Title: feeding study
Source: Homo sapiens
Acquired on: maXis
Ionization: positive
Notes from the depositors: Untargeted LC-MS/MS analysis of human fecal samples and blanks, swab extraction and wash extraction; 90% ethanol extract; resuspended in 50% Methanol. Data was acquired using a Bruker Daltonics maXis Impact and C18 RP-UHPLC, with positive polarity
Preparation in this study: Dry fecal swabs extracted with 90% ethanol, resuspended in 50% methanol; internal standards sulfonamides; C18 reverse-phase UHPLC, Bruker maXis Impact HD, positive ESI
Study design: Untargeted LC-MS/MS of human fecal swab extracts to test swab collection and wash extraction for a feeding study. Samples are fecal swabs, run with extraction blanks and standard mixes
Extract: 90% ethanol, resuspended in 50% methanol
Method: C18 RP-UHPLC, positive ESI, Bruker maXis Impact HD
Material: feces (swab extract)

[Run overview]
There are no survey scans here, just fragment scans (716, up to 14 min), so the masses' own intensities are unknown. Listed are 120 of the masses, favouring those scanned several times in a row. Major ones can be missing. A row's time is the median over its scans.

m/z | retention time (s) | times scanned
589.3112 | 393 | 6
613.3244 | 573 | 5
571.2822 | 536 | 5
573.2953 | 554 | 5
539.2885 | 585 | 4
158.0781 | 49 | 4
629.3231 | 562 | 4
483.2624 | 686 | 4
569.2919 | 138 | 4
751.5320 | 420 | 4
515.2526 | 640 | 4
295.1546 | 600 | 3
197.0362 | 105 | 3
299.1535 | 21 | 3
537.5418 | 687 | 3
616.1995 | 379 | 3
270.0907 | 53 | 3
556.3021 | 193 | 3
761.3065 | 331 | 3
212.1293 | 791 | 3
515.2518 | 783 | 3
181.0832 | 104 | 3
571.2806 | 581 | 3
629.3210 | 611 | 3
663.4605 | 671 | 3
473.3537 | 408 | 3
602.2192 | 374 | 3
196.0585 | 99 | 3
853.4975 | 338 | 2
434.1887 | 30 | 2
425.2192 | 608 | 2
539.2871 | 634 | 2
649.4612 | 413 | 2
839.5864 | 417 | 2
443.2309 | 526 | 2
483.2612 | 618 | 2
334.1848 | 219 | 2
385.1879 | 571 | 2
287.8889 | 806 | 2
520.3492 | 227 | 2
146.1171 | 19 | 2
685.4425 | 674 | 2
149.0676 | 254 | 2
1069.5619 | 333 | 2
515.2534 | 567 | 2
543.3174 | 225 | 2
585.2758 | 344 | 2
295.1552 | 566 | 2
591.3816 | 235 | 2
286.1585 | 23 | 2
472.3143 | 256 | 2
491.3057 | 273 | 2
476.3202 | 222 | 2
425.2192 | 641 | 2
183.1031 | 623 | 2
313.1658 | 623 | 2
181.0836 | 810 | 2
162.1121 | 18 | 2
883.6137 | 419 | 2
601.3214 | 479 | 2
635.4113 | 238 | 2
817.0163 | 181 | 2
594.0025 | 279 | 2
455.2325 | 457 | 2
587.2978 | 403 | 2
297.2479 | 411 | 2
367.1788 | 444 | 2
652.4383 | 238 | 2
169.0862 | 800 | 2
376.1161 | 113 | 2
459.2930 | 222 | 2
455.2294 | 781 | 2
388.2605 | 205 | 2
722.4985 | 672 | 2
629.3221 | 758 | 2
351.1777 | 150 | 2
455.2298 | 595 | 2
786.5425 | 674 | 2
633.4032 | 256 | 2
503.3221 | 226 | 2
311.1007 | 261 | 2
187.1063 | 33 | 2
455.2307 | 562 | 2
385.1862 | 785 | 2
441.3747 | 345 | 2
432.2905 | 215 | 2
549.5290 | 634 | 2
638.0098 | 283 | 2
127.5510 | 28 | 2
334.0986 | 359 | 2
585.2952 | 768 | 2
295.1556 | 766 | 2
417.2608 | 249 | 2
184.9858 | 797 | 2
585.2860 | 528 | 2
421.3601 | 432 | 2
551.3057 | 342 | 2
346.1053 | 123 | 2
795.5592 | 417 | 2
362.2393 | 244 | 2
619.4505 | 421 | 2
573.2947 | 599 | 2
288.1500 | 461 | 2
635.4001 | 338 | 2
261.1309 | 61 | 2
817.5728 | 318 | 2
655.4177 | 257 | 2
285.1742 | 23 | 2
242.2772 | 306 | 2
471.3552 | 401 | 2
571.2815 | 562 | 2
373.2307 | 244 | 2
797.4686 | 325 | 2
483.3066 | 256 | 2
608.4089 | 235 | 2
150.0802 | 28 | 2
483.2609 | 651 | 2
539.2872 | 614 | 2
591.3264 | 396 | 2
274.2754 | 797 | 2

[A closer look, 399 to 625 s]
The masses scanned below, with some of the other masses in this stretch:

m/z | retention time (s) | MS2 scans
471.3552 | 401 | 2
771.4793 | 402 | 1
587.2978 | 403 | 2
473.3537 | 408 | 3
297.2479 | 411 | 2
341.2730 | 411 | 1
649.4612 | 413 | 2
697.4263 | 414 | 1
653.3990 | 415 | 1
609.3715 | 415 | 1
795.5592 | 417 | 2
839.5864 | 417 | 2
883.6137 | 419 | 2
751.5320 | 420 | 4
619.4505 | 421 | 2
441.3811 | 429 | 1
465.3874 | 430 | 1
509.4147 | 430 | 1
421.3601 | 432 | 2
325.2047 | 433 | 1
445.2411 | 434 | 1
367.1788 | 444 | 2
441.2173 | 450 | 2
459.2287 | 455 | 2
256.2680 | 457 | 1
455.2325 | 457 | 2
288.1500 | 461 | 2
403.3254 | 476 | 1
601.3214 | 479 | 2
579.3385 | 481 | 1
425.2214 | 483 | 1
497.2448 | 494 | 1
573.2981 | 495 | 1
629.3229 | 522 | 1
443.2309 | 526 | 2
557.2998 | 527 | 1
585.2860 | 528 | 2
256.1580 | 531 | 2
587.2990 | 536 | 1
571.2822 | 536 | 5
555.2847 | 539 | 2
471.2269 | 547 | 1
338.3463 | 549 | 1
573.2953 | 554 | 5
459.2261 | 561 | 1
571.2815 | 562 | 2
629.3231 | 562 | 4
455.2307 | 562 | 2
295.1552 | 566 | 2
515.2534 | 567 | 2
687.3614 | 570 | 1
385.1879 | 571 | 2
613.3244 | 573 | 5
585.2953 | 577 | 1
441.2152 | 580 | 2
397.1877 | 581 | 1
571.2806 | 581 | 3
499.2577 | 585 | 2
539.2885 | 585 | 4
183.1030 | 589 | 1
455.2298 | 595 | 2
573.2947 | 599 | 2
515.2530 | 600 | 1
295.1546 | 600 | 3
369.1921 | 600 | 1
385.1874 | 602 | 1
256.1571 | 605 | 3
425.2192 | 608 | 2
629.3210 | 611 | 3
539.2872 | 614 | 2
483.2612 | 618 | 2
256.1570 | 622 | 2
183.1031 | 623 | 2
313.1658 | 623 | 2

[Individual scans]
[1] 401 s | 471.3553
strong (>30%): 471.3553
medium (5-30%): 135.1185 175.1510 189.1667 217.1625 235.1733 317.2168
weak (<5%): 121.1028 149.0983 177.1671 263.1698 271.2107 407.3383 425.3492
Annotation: Precursor loses CH2O2 to 425.3492, CH2O2 + H2O to 407.3383.

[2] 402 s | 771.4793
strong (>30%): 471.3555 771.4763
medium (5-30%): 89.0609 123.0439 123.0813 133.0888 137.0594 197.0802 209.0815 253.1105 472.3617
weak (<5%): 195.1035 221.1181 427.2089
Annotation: By mass alone: 89.0609 C4H9O2+.

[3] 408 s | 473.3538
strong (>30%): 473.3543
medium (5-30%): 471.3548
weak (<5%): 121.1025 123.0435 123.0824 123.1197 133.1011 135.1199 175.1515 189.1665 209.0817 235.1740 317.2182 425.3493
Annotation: Ion formula probably C30H47O4+. The selected precursor is its M+2 isotope peak.

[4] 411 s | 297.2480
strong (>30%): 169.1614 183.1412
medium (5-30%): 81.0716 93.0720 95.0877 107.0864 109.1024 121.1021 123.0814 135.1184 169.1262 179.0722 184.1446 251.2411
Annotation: Precursor loses CH2O2 to 251.2411.

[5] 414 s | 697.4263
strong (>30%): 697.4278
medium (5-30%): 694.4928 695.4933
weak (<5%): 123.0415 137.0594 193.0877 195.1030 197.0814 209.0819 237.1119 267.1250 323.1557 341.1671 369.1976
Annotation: Unknown.

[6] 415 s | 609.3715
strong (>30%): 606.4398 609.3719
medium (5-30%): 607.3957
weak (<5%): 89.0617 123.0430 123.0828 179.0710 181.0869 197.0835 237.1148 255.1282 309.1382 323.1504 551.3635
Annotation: Unassigned.

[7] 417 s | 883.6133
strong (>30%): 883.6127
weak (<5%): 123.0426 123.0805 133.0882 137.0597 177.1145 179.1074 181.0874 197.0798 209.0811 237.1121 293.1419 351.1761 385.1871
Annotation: Ion formula probably C54H84NaO8+. Another ion of the same compound would help confirm this. Confidence 0.59.
Annotated peaks:
883.6127 C54H84NaO8+ (precursor)
385.1871 C19H29O8+
237.1121 C13H17O4+
209.0811 C11H13O4+
181.0874 C10H13O3+
179.1074 C11H15O2+
137.0597 C8H9O2+
123.0805 C8H11O+

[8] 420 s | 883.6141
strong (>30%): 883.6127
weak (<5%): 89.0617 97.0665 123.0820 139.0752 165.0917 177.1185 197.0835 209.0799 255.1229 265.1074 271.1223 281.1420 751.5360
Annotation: Ion formula probably C54H84NaO8+. Another ion of the same compound would help confirm this. Confidence 0.55.
Annotated peaks:
883.6127 C54H84NaO8+ (precursor)
265.1074 C14H17O5+
255.1229 C13H19O5+
165.0917 C10H13O2+
139.0752 C8H11O2+

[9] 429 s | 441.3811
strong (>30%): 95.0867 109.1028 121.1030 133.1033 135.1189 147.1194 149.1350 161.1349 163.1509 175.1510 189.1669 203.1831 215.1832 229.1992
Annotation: By mass alone: 95.0867 C7H11+.

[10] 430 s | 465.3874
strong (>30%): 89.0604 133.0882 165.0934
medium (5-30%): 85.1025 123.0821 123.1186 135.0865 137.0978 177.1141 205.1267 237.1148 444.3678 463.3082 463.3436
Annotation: By mass alone: 89.0604 C4H9O2+, 85.1025 C6H13+. Commonly read as 89.0604 (polyethylene glycol unit), though other structures fit.

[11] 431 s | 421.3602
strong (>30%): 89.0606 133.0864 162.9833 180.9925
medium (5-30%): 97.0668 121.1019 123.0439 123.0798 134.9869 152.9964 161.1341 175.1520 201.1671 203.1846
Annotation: By mass alone: 121.1019 C9H13+, 89.0606 C4H9O2+. Commonly read as 89.0606 (polyethylene glycol unit), though other structures fit.

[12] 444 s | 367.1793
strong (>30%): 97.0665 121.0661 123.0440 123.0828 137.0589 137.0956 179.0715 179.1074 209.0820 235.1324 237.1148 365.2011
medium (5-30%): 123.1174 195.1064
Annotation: Ion formula probably C19H27O7+. A better scan would help confirm this. Confidence 0.78.
Annotated peaks:
235.1324 C14H19O3+
209.0820 C11H13O4+
179.1074 C11H15O2+
179.0715 C10H11O3+
137.0956 C9H13O+
137.0589 C8H9O2+
123.1174 C9H15+
123.0440 C7H7O2+
121.0661 C8H9O+

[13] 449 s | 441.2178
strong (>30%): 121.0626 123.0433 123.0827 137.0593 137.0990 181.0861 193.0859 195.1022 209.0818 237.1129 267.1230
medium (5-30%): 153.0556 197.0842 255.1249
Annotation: Not annotated.

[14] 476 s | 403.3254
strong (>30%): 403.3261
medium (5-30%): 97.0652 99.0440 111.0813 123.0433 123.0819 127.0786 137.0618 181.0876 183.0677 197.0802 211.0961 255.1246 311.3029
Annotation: By mass alone: 123.0819 C8H11O+.

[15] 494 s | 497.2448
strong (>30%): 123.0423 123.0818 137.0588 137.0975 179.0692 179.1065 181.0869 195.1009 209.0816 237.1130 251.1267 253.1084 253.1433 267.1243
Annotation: By mass alone: 137.0975 C9H13O+, 123.0818 C8H11O+. Ranked ion formulas (unconfirmed): C29H38O5P+, score 0.09.

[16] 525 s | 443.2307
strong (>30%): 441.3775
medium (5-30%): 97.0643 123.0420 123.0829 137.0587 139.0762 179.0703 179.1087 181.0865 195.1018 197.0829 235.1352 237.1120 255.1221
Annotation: Not annotated.

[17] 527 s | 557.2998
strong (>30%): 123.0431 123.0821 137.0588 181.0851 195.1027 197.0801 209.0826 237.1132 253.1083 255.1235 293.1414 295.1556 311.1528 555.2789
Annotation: Ranked ion formulas (unconfirmed): C25H49O11S+, score 0.14.

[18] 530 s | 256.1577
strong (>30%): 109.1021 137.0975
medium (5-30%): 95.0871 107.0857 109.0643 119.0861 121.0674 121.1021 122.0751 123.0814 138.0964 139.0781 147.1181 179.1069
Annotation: Composition C13H22NO4+; not identified further. Confidence 0.97.
Annotated peaks:
179.1069 C11H15O2+ loss of C2H7NO2
147.1181 C11H15+
137.0975 C9H13O+
123.0814 C8H11O+
121.1021 C9H13+
119.0861 C9H11+
109.1021 C8H13+
109.0643 C7H9O+
107.0857 C8H11+
95.0871 C7H11+

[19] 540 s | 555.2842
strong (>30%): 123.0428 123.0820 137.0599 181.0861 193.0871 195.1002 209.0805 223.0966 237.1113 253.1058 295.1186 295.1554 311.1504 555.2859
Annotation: Ranked ion formulas (unconfirmed): C25H47O11S+, score 0.14.

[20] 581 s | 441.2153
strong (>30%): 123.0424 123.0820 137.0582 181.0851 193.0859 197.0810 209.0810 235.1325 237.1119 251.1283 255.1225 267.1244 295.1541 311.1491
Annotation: Precursor loses C6H10O4 to 295.1541.

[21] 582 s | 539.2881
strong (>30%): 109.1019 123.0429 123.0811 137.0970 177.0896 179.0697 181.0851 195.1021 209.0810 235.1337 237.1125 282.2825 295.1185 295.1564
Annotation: By mass alone: 109.1019 C8H13+.

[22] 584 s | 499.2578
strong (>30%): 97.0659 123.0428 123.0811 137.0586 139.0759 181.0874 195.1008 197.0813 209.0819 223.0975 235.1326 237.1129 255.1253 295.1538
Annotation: Not annotated.

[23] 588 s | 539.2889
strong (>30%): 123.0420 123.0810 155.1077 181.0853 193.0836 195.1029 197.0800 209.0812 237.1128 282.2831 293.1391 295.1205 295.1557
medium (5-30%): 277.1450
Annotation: Not annotated.

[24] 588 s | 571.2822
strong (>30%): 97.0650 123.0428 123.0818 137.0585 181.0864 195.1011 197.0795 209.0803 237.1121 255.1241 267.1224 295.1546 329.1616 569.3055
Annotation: By mass alone: 123.0818 C8H11O+. Ranked ion formulas (unconfirmed): C32H44O7P+, score 0.10.

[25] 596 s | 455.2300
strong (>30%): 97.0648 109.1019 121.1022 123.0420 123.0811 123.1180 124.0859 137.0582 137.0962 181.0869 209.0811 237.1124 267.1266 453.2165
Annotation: Ion formula probably C21H36NaO9+. A better scan would help confirm this. Confidence 0.60.
Annotated peaks:
237.1124 C13H17O4+
209.0811 C11H13O4+
181.0869 C10H13O3+
137.0962 C9H13O+
123.1180 C9H15+
123.0811 C8H11O+
123.0420 C5H8NaO2+
121.1022 C9H13+
109.1019 C8H13+
97.0648 C6H9O+

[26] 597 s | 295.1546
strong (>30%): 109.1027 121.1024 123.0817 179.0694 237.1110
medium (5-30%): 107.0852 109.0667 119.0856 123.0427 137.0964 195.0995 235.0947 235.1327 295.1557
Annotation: Ion formula probably C14H24NaO5+. A better scan would help confirm this. Confidence 0.68.
Annotated peaks:
235.1327 C14H19O3+
235.0947 C11H16NaO4+ loss of C3H8O
179.0694 C8H12NaO3+
137.0964 C9H13O+
123.0817 C8H11O+
121.1024 C9H13+
119.0856 C9H11+
109.1027 C8H13+
107.0852 C8H11+

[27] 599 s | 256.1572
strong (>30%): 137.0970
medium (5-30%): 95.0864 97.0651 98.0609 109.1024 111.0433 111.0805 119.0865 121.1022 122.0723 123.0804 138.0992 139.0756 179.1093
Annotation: Composition C13H22NO4+; not identified further. Confidence 0.97.
Annotated peaks:
139.0756 C8H11O2+
137.0970 C9H13O+
123.0804 C8H11O+
121.1022 C9H13+
119.0865 C9H11+
111.0805 C7H11O+
111.0433 C6H7O2+
109.1024 C8H13+
98.0609 C5H8NO+
97.0651 C6H9O+
95.0864 C7H11+

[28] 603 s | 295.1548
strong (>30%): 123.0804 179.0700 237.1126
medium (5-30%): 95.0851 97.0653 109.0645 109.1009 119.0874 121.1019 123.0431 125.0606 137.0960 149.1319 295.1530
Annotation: Ion formula probably C14H24NaO5+. A better scan would help confirm this. Confidence 0.62.
Annotated peaks:
295.1530 C14H24NaO5+ (precursor)
149.1319 C11H17+
137.0960 C9H13O+
125.0606 C7H9O2+
123.0804 C8H11O+
121.1019 C9H13+
109.1009 C8H13+
109.0645 C7H9O+
97.0653 C6H9O+
95.0851 C7H11+

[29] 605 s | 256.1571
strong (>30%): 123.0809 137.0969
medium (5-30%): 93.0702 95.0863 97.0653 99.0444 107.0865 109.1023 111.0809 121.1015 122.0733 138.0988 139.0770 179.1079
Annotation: Composition C13H22NO4+; not identified further. Confidence 0.97.
Annotated peaks:
179.1079 C11H15O2+ loss of C2H7NO2
137.0969 C9H13O+
123.0809 C8H11O+
121.1015 C9H13+
111.0809 C7H11O+
109.1023 C8H13+
107.0865 C8H11+
99.0444 C5H7O2+
97.0653 C6H9O+
95.0863 C7H11+
93.0702 C7H9+

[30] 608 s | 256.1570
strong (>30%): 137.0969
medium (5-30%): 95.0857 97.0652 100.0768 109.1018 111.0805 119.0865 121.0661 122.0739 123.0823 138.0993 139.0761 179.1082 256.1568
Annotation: Composition C13H22NO4+; not identified further. Confidence 0.97.
Annotated peaks:
256.1568 C13H22NO4+ (precursor)
179.1082 C11H15O2+ loss of C2H7NO2
139.0761 C8H11O2+
137.0969 C9H13O+
121.0661 C8H9O+
119.0865 C9H11+
111.0805 C7H11O+
109.1018 C8H13+
100.0768 C5H10NO+
97.0652 C6H9O+
95.0857 C7H11+

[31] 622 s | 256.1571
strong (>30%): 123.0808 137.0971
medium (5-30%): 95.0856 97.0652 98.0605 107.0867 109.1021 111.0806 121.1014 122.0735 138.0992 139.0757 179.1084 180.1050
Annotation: Composition C13H22NO4+; not identified further. Confidence 0.97.
Annotated peaks:
139.0757 C8H11O2+
137.0971 C9H13O+
123.0808 C8H11O+
121.1014 C9H13+
111.0806 C7H11O+
109.1021 C8H13+
107.0867 C8H11+
98.0605 C5H8NO+
97.0652 C6H9O+
95.0856 C7H11+

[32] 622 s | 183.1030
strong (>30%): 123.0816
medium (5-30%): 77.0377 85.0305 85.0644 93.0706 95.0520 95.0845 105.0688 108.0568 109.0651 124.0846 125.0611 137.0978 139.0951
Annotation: Composition C10H15O3+; not identified further. Confidence 0.99.
Annotated peaks:
125.0611 C7H9O2+ loss of C3H6O
123.0816 C8H11O+ loss of C2H4O2
109.0651 C7H9O+ loss of C3H6O2
105.0688 C8H9+ loss of C2H6O3
95.0845 C7H11+ loss of C3H4O3
93.0706 C7H9+ loss of C3H6O3
85.0644 C5H9O+ loss of C5H6O2
77.0377 C6H5+

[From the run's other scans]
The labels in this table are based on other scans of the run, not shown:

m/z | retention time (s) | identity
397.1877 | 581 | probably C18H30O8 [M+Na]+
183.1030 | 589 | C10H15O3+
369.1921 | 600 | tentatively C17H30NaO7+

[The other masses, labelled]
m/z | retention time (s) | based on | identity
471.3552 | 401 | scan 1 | unlabelled
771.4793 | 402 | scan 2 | unlabelled
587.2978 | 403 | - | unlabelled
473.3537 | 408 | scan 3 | perhaps an isotope peak of C30H47O4+
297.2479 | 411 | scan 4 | unlabelled
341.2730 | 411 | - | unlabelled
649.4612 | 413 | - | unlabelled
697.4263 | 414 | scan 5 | unlabelled
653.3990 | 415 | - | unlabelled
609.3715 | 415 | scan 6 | unlabelled
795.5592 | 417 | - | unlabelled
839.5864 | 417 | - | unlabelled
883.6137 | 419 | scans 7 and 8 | tentatively C54H84NaO8+
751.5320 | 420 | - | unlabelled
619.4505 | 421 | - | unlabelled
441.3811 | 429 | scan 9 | unlabelled
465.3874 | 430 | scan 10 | unlabelled
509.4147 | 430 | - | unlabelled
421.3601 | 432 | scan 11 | unlabelled
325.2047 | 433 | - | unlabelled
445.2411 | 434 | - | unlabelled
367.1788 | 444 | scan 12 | tentatively C19H27O7+
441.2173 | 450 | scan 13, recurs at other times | unlabelled (perhaps background, or a peak's tail)
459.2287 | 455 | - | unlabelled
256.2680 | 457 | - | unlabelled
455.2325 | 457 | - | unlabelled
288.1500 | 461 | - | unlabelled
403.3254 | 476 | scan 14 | unlabelled
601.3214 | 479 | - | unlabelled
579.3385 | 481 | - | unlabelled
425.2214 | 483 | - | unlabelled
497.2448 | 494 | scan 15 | unlabelled
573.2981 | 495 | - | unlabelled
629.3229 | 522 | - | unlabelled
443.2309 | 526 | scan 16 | unlabelled
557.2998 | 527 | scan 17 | unlabelled
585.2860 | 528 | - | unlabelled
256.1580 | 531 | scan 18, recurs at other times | C13H22NO4+ (perhaps background, or a peak's tail)
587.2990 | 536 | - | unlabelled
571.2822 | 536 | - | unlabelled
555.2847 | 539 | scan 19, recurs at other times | unlabelled (perhaps background, or a peak's tail)
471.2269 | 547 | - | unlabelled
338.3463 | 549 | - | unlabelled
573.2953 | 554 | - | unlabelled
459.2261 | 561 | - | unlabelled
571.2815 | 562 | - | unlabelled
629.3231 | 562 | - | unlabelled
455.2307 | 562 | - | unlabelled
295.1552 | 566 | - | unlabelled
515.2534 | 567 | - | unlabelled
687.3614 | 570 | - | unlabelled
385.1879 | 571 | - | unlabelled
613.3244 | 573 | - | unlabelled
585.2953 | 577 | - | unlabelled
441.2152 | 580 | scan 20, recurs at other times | unlabelled (perhaps background, or a peak's tail)
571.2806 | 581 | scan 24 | unlabelled
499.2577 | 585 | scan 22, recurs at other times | unlabelled (perhaps background, or a peak's tail)
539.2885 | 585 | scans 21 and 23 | unlabelled
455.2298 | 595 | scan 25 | tentatively C21H36NaO9+
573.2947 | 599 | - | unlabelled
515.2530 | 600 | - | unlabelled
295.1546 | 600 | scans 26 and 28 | tentatively C14H24NaO5+
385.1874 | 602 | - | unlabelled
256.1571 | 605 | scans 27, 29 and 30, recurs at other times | C13H22NO4+ (perhaps background, or a peak's tail)
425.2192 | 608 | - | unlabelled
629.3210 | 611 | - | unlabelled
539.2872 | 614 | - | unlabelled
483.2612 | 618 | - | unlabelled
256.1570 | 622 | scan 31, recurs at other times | C13H22NO4+ (perhaps background, or a peak's tail)
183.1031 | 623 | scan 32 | C10H15O3+
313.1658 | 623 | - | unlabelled